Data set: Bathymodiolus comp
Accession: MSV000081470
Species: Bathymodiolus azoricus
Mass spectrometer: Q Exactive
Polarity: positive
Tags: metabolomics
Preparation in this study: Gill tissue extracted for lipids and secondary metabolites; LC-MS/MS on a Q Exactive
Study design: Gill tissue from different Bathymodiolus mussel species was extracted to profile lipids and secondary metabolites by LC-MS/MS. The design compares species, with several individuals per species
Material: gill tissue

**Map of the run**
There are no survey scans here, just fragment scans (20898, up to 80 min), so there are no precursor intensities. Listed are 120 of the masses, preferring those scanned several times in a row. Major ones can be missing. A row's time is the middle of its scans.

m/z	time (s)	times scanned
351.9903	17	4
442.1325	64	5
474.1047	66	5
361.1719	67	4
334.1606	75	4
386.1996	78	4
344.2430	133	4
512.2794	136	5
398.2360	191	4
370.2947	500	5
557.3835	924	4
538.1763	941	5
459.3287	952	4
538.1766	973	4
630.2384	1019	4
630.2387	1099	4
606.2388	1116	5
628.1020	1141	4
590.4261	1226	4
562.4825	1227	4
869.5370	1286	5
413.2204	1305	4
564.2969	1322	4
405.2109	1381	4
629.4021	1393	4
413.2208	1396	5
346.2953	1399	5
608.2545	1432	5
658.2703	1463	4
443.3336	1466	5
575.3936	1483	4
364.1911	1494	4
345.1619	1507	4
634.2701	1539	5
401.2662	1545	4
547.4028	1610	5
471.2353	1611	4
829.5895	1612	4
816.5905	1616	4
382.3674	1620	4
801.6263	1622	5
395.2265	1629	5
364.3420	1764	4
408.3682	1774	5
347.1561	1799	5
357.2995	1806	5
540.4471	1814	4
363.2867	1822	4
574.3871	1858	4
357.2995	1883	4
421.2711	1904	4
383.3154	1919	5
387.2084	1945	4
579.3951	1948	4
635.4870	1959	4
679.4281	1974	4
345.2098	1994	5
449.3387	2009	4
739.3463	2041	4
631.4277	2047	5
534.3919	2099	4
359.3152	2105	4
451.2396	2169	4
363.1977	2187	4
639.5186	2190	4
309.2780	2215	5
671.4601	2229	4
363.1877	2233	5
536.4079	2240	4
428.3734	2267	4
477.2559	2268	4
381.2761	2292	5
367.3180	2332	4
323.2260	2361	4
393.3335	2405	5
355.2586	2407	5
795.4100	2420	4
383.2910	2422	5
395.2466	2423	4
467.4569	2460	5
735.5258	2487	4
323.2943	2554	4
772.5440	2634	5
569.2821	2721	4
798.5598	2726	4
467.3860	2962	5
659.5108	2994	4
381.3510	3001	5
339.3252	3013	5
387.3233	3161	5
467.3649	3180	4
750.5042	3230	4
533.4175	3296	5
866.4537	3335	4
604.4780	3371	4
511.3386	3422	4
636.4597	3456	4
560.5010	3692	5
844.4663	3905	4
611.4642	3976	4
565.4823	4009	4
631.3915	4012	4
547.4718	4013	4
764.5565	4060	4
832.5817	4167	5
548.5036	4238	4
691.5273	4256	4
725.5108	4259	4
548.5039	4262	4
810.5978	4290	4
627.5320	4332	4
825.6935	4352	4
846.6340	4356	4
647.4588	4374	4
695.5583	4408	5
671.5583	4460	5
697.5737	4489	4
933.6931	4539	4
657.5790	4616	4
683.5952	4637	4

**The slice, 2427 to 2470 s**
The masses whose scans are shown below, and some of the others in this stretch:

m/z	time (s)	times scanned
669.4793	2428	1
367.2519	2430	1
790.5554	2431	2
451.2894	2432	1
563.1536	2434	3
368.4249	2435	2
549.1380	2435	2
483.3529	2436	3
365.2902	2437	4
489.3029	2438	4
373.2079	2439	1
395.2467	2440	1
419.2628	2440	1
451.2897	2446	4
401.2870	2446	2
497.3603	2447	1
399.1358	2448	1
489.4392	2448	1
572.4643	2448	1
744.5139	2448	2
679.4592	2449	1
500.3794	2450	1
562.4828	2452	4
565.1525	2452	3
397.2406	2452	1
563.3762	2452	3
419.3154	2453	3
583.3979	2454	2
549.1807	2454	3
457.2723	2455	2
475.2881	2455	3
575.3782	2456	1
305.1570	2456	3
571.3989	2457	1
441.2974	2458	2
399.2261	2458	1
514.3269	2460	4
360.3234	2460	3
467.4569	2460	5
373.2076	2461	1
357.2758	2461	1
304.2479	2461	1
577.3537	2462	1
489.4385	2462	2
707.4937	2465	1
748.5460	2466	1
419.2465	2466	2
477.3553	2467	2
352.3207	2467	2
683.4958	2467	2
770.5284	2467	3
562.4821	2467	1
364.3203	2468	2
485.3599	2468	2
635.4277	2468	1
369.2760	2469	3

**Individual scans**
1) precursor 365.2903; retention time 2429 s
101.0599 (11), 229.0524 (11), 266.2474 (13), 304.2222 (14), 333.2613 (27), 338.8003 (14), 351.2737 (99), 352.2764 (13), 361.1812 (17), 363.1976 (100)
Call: Small ions: 101.0599 C5H9O2+.

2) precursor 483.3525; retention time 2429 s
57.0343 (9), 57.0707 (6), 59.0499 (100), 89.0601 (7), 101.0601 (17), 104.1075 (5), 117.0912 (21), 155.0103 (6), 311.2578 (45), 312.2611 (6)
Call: [M+H]+ of C24H50O9; probably PPG (8), CC(O)COC(C)COC(C)COC(C)COC(C)COC(C)COC(C)COC(C)CO or a near isomer. Likely class: Organooxygen compounds.
Annotated peaks: 57.0343 C3H5O+; 57.0707 C4H9+; 59.0499 C3H7O+; 89.0601 C4H9O2+; 101.0601 C5H9O2+; 117.0912 C6H13O2+
Structure candidates for C24H50O9 [M+H]+, most likely first: PPG (8), CC(O)COC(C)COC(C)COC(C)COC(C)COC(C)COC(C)COC(C)CO (0.23); CC(O)COC(C)COC(C)COC(C)COCC(C)OCC(C)OCC(C)OCC(C)O (0.13); none of these (0.64)

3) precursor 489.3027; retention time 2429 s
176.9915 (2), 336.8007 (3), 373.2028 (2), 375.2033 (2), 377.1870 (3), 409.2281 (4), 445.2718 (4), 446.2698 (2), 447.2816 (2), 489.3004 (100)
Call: No confident match or formula.

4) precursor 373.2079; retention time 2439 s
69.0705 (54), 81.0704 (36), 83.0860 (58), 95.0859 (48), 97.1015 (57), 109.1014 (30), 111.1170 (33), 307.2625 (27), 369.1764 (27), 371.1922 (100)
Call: Formula candidates: C16H29N4O6+ 0.79. Top candidate: [M+H]+ of C16H28N4O6. Under C16H29N4O6+: fragment formulas: 111.1170 C8H15+, 109.1014 C8H13+, 97.1015 C7H13+, 95.0859 C7H11+, 83.0860 C6H11+, 81.0704 C6H9+, 69.0705 C5H9+.

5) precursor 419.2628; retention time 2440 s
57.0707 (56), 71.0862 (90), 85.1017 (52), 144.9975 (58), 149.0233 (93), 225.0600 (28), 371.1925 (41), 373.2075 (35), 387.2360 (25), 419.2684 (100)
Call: Small ions: 85.1017 C6H13+, 71.0862 C5H11+, 57.0707 C4H9+.

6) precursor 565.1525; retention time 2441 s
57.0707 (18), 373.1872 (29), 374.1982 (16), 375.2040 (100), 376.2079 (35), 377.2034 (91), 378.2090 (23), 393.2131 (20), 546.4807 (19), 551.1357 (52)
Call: Small ions: 57.0707 C4H9+.

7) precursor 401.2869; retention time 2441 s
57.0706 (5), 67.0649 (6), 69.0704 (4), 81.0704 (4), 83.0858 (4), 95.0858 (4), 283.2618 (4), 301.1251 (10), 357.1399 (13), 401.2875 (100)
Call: Small ions: 95.0858 C7H11+, 83.0858 C6H11+, 81.0704 C6H9+, 69.0704 C5H9+, 57.0706 C4H9+.

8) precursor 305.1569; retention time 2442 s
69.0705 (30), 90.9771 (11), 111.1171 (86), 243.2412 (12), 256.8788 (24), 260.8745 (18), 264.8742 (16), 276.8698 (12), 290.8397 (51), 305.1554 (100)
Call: Small ions: 111.1171 C8H15+, 69.0705 C5H9+.

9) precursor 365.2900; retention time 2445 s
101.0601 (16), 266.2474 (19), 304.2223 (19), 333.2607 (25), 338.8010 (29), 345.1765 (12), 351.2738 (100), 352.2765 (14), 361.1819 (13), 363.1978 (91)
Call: Small ions: 101.0601 C5H9O2+.

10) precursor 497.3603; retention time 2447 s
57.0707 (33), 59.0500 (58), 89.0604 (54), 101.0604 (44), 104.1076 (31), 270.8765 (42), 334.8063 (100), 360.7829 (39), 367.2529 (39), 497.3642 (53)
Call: Small ions: 104.1076 C5H14NO+, 101.0604 C5H9O2+, 89.0604 C4H9O2+, 57.0707 C4H9+. Possible markers: 104.1076 (choline), 89.0604 (polyethylene glycol unit).

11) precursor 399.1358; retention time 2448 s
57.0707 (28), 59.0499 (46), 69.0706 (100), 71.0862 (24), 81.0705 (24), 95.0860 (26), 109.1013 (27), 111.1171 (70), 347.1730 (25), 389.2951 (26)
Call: Small ions: 111.1171 C8H15+, 109.1013 C8H13+, 95.0860 C7H11+, 81.0705 C6H9+, 71.0862 C5H11+, 69.0706 C5H9+, 59.0499 C3H7O+, 57.0707 C4H9+.

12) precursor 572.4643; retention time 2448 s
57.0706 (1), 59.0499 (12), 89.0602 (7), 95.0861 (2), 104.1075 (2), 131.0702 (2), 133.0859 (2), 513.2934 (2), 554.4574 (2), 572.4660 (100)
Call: Small ions: 104.1075 C5H14NO+, 95.0861 C7H11+, 89.0602 C4H9O2+, 59.0499 C3H7O+, 57.0706 C4H9+. Possible markers: 104.1075 (choline), 89.0602 (polyethylene glycol unit).

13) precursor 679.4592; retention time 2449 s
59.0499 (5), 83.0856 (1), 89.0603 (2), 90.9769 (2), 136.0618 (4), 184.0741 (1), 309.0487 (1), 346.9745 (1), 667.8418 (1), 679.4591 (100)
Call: Ion formula probably C33H68NaO12+. Another ion of the same compound would help confirm this.

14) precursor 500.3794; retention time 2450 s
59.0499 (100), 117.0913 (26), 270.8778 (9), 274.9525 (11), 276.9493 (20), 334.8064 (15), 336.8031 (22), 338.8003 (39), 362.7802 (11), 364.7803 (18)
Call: Ion formula probably C24H54NO9+. Another ion of the same compound would help confirm this.

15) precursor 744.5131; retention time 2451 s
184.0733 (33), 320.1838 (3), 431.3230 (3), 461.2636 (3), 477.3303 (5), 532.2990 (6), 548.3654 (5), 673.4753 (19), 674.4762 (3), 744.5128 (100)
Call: Unknown.

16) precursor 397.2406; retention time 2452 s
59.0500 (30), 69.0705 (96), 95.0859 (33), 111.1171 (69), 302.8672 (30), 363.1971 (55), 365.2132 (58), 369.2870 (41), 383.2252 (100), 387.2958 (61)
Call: Small ions: 111.1171 C8H15+, 95.0859 C7H11+, 69.0705 C5H9+, 59.0500 C3H7O+.

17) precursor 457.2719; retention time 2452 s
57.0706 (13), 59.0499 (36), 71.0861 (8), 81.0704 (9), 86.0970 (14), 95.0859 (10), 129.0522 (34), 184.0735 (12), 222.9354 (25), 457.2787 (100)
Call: Small ions: 95.0859 C7H11+, 86.0970 C5H12N+, 81.0704 C6H9+, 71.0861 C5H11+, 59.0499 C3H7O+, 57.0706 C4H9+.

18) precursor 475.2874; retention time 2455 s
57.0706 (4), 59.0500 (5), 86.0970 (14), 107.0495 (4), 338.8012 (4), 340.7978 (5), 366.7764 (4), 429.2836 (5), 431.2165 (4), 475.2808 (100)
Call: Precursor loses CH2O2 to 429.2836. Small ions: 107.0495 C7H7O+, 86.0970 C5H12N+, 57.0706 C4H9+.

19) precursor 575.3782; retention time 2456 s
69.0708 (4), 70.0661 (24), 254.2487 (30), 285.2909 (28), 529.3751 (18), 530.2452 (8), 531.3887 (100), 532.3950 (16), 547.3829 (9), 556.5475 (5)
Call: Precursor loses CO2 to 531.3887, CH2O2 to 529.3751.

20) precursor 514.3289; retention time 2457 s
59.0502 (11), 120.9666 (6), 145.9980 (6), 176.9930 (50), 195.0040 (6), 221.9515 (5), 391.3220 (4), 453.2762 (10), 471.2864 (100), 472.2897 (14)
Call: Probably LPE O-20:2, C25H50NO6P, as [M+Na]+.
Annotated peaks: 59.0502 C3H7O+; 145.9980 C2H6NNaO3P+; 176.9930 C3H7NaO5P+; 195.0040 C3H9NaO6P+; 453.2762 C23H43NaO5P+ loss of C2H7NO; 471.2864 C23H45NaO6P+ loss of C2H5N

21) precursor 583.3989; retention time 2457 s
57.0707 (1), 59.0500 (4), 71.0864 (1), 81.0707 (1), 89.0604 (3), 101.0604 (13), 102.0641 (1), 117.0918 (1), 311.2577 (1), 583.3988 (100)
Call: Small ions: 117.0918 C6H13O2+, 101.0604 C5H9O2+, 89.0604 C4H9O2+, 81.0707 C6H9+, 71.0864 C5H11+. Possible markers: 89.0604 (polyethylene glycol unit).

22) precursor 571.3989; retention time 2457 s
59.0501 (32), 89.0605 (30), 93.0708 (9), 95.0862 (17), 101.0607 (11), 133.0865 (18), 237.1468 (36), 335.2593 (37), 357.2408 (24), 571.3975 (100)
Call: Ion formula probably C35H55O6+.
Annotated peaks: 59.0501 C3H7O+; 93.0708 C7H9+; 95.0862 C7H11+; 101.0607 C5H9O2+; 335.2593 C21H35O3+; 571.3975 precursor

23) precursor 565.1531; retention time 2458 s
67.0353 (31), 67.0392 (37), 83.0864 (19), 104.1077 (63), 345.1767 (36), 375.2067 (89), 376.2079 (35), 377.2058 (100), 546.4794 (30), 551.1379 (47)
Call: Small ions: 104.1077 C5H14NO+. Possible markers: 104.1077 (choline).

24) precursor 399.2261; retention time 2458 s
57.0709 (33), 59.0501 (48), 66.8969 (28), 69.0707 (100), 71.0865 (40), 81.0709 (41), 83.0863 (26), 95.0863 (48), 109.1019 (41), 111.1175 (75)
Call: Small ions: 111.1175 C8H15+, 109.1019 C8H13+, 95.0863 C7H11+, 83.0863 C6H11+, 69.0707 C5H9+. Formula candidates: C23H31N2O4+ 0.24.

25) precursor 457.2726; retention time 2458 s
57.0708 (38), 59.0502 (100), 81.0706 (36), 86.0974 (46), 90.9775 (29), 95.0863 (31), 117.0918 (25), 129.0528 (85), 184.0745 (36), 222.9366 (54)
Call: Small ions: 117.0918 C6H13O2+, 95.0863 C7H11+, 81.0706 C6H9+.

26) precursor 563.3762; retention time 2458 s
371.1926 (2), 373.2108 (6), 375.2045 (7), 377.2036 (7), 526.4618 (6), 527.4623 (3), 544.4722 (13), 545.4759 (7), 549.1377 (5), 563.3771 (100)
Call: The ion is C27H56NaO10+. Another ion of the same compound would help confirm this.

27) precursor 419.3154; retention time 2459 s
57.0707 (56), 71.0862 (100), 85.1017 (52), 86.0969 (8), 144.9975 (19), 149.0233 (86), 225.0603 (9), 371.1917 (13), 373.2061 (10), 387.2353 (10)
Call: [M+H]+ of C26H42O4; a weak lead is Diisononyl phthalate, CC(C)CCCCCCOC(=O)c1ccccc1C(=O)OCCCCCCC(C)C or something close to it.
Annotated peaks: 57.0707 C4H9+; 71.0862 C5H11+; 85.1017 C6H13+; 149.0233 C8H5O3+
Structure candidates for C26H42O4 [M+H]+, most likely first: Diisononyl phthalate, CC(C)CCCCCCOC(=O)c1ccccc1C(=O)OCCCCCCC(C)C (0.28); Dinonyl phthalate, CCCCCCCCCOC(=O)c1ccccc1C(=O)OCCCCCCCCC (0.05); Bis(3,5,5-trimethylhexyl) phthalate, CC(CCOC(=O)c1ccccc1C(=O)OCCC(C)CC(C)(C)C)CC(C)(C)C (0.05); Maxacalcitol, C=C1C(=CC=C2CCCC3(C)C2CCC3C(C)OCCC(C)(C)O)CC(O)CC1O (0.04); none of these (0.58)

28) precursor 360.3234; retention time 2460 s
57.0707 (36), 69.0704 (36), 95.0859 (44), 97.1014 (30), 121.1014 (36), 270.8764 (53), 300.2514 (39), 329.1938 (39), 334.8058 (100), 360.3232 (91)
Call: The ion is C22H43NNaO+. Another ion of the same compound would help confirm this.
Annotated peaks: 57.0707 C4H9+; 69.0704 C5H9+; 95.0859 C7H11+; 97.1014 C7H13+; 121.1014 C9H13+; 360.3232 precursor

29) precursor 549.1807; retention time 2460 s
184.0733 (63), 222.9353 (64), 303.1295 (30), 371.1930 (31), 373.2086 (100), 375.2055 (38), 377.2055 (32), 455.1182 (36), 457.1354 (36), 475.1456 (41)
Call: Unknown.

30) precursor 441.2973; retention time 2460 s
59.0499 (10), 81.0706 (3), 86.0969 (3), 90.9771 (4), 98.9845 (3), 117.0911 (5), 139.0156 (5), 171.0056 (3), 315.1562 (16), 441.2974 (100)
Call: Small ions: 117.0911 C6H13O2+, 86.0969 C5H12N+, 81.0706 C6H9+, 59.0499 C3H7O+.

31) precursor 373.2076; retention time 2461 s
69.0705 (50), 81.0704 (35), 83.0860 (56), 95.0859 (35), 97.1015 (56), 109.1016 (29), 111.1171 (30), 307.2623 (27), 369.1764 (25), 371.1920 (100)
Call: Formula candidates: C16H29N4O6+ 0.79. Top candidate: [M+H]+ of C16H28N4O6. Under C16H29N4O6+: peaks explained: 111.1171 C8H15+, 109.1016 C8H13+, 97.1015 C7H13+, 95.0859 C7H11+, 83.0860 C6H11+, 81.0704 C6H9+, 69.0705 C5H9+.

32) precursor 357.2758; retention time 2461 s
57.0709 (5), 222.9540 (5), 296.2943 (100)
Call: The ion is C22H38NaO2+. Another ion of the same compound would help confirm this. Some main peaks are unassigned, so the spectrum may be mixed.

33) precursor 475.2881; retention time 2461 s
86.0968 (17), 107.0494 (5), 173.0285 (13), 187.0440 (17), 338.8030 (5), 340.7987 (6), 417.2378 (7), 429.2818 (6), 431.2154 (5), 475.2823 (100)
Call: Small ions: 107.0494 C7H7O+, 86.0968 C5H12N+.

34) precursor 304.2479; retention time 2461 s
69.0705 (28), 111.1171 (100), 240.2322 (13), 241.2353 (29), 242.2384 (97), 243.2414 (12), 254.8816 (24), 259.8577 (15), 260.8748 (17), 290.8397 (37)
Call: Tentatively 2,2,4-Trimethyl-1,3-pentadienol diisobutyrate, CC(C)C(=O)OCC(C)(C)C(OC(=O)C(C)C)C(C)C (C16H30O4, [M+NH4]+).

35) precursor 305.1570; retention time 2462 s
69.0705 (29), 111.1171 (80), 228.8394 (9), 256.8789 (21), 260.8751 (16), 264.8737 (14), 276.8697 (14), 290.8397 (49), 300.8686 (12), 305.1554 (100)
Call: Small ions: 111.1171 C8H15+, 69.0705 C5H9+.

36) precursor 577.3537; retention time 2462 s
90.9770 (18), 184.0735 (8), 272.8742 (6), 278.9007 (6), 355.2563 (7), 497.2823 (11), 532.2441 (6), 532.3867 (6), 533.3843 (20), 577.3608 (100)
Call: Unknown.

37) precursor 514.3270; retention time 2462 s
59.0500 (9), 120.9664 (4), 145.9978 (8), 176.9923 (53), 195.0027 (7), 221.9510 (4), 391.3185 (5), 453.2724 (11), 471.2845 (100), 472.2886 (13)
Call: Probably LPE O-20:2, C25H50NO6P, as [M+Na]+.
Annotated peaks: 59.0500 C3H7O+; 145.9978 C2H6NNaO3P+; 176.9923 C3H7NaO5P+; 195.0027 C3H9NaO6P+; 391.3185 C23H44NaO3+; 471.2845 C23H45NaO6P+ loss of C2H5N

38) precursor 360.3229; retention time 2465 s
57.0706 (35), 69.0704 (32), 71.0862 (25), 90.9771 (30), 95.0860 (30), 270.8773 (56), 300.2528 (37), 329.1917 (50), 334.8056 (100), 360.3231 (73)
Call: Ion formula probably C22H43NNaO+. Another ion of the same compound would help confirm this.
Annotated peaks: 57.0706 C4H9+; 69.0704 C5H9+; 71.0862 C5H11+; 95.0860 C7H11+; 360.3231 precursor

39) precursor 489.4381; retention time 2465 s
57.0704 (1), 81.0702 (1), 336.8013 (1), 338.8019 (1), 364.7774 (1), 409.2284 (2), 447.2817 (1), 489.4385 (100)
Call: The ion is C29H58N2NaO2+. Another ion of the same compound would help confirm this.

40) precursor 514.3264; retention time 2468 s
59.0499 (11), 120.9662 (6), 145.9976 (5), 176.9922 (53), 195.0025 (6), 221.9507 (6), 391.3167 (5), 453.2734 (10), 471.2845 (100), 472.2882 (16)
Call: Probably LPE O-20:2, C25H50NO6P, as [M+Na]+.
Annotated peaks: 59.0499 C3H7O+; 145.9976 C2H6NNaO3P+; 176.9922 C3H7NaO5P+; 195.0025 C3H9NaO6P+; 453.2734 C23H43NaO5P+ loss of C2H7NO; 471.2845 C23H45NaO6P+ loss of C2H5N

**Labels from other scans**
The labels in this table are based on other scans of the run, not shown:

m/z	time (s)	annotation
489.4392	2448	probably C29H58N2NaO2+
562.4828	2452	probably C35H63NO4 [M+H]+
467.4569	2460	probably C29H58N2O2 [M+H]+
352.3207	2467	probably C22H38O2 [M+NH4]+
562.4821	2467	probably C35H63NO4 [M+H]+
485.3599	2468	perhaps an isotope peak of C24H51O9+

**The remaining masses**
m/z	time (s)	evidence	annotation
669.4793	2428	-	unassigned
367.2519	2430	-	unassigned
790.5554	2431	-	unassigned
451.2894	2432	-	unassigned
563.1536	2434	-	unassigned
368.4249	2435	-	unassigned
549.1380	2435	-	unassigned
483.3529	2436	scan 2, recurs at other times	likely PPG (8) or an isomer, C24H50O9 [M+H]+, usually a lab contaminant (perhaps background, or a peak's tail)
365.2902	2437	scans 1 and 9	unassigned
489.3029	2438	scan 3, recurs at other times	unassigned (perhaps background, or a peak's tail)
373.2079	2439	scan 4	unassigned
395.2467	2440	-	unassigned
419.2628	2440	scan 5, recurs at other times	unassigned (perhaps background, or a peak's tail)
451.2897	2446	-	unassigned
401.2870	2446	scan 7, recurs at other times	unassigned (perhaps background, or a peak's tail)
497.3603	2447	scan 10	unassigned
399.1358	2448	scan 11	unassigned
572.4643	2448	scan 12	unassigned
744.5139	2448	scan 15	unassigned
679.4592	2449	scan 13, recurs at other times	tentatively C33H68NaO12+ (perhaps background, or a peak's tail)
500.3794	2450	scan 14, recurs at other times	tentatively C24H54NO9+ (perhaps background, or a peak's tail)
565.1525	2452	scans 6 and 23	unassigned
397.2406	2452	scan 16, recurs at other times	unassigned (perhaps background, or a peak's tail)
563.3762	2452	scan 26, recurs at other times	probably C27H56NaO10+ (perhaps background, or a peak's tail)
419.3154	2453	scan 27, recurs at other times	tentatively Diisononyl phthalate or an isomer, C26H42O4 [M+H]+, usually a lab contaminant (perhaps background, or a peak's tail)
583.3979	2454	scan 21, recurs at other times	unassigned (perhaps background, or a peak's tail)
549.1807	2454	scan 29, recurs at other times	unassigned (perhaps background, or a peak's tail)
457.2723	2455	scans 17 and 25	unassigned
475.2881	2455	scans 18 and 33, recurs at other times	unassigned (perhaps background, or a peak's tail)
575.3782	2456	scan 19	unassigned
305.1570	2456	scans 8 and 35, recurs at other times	unassigned (perhaps background, or a peak's tail)
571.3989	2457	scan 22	tentatively C35H55O6+
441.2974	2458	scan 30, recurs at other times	unassigned (perhaps background, or a peak's tail)
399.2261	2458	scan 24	unassigned
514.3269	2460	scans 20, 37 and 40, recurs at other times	likely LPE O-20:2, C25H50NO6P [M+Na]+ (perhaps background, or a peak's tail)
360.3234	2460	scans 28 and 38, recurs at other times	probably C22H43NNaO+ (perhaps background, or a peak's tail)
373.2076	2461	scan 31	unassigned
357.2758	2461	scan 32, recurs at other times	probably C22H38NaO2+ (the spectrum may be mixed) (perhaps background, or a peak's tail)
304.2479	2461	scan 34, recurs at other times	tentatively 2,2,4-Trimethyl-1,3-pentadienol diisobutyrate, C16H30O4 [M+NH4]+, usually a lab contaminant (perhaps background, or a peak's tail)
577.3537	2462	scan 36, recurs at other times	unassigned (perhaps background, or a peak's tail)
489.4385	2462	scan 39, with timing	probably [M+Na]+ of the molecule that gives 467.4569 (C29H58N2O2)
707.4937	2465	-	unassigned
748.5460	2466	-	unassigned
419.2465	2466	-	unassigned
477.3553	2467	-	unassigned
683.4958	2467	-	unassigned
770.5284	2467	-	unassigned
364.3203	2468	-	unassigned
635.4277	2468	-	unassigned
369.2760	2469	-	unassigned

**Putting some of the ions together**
- At 2460 s, 2 masses probably come from one molecule, C29H58N2O2: 467.4569 [M+H]+ and 489.4385 [M+Na]+.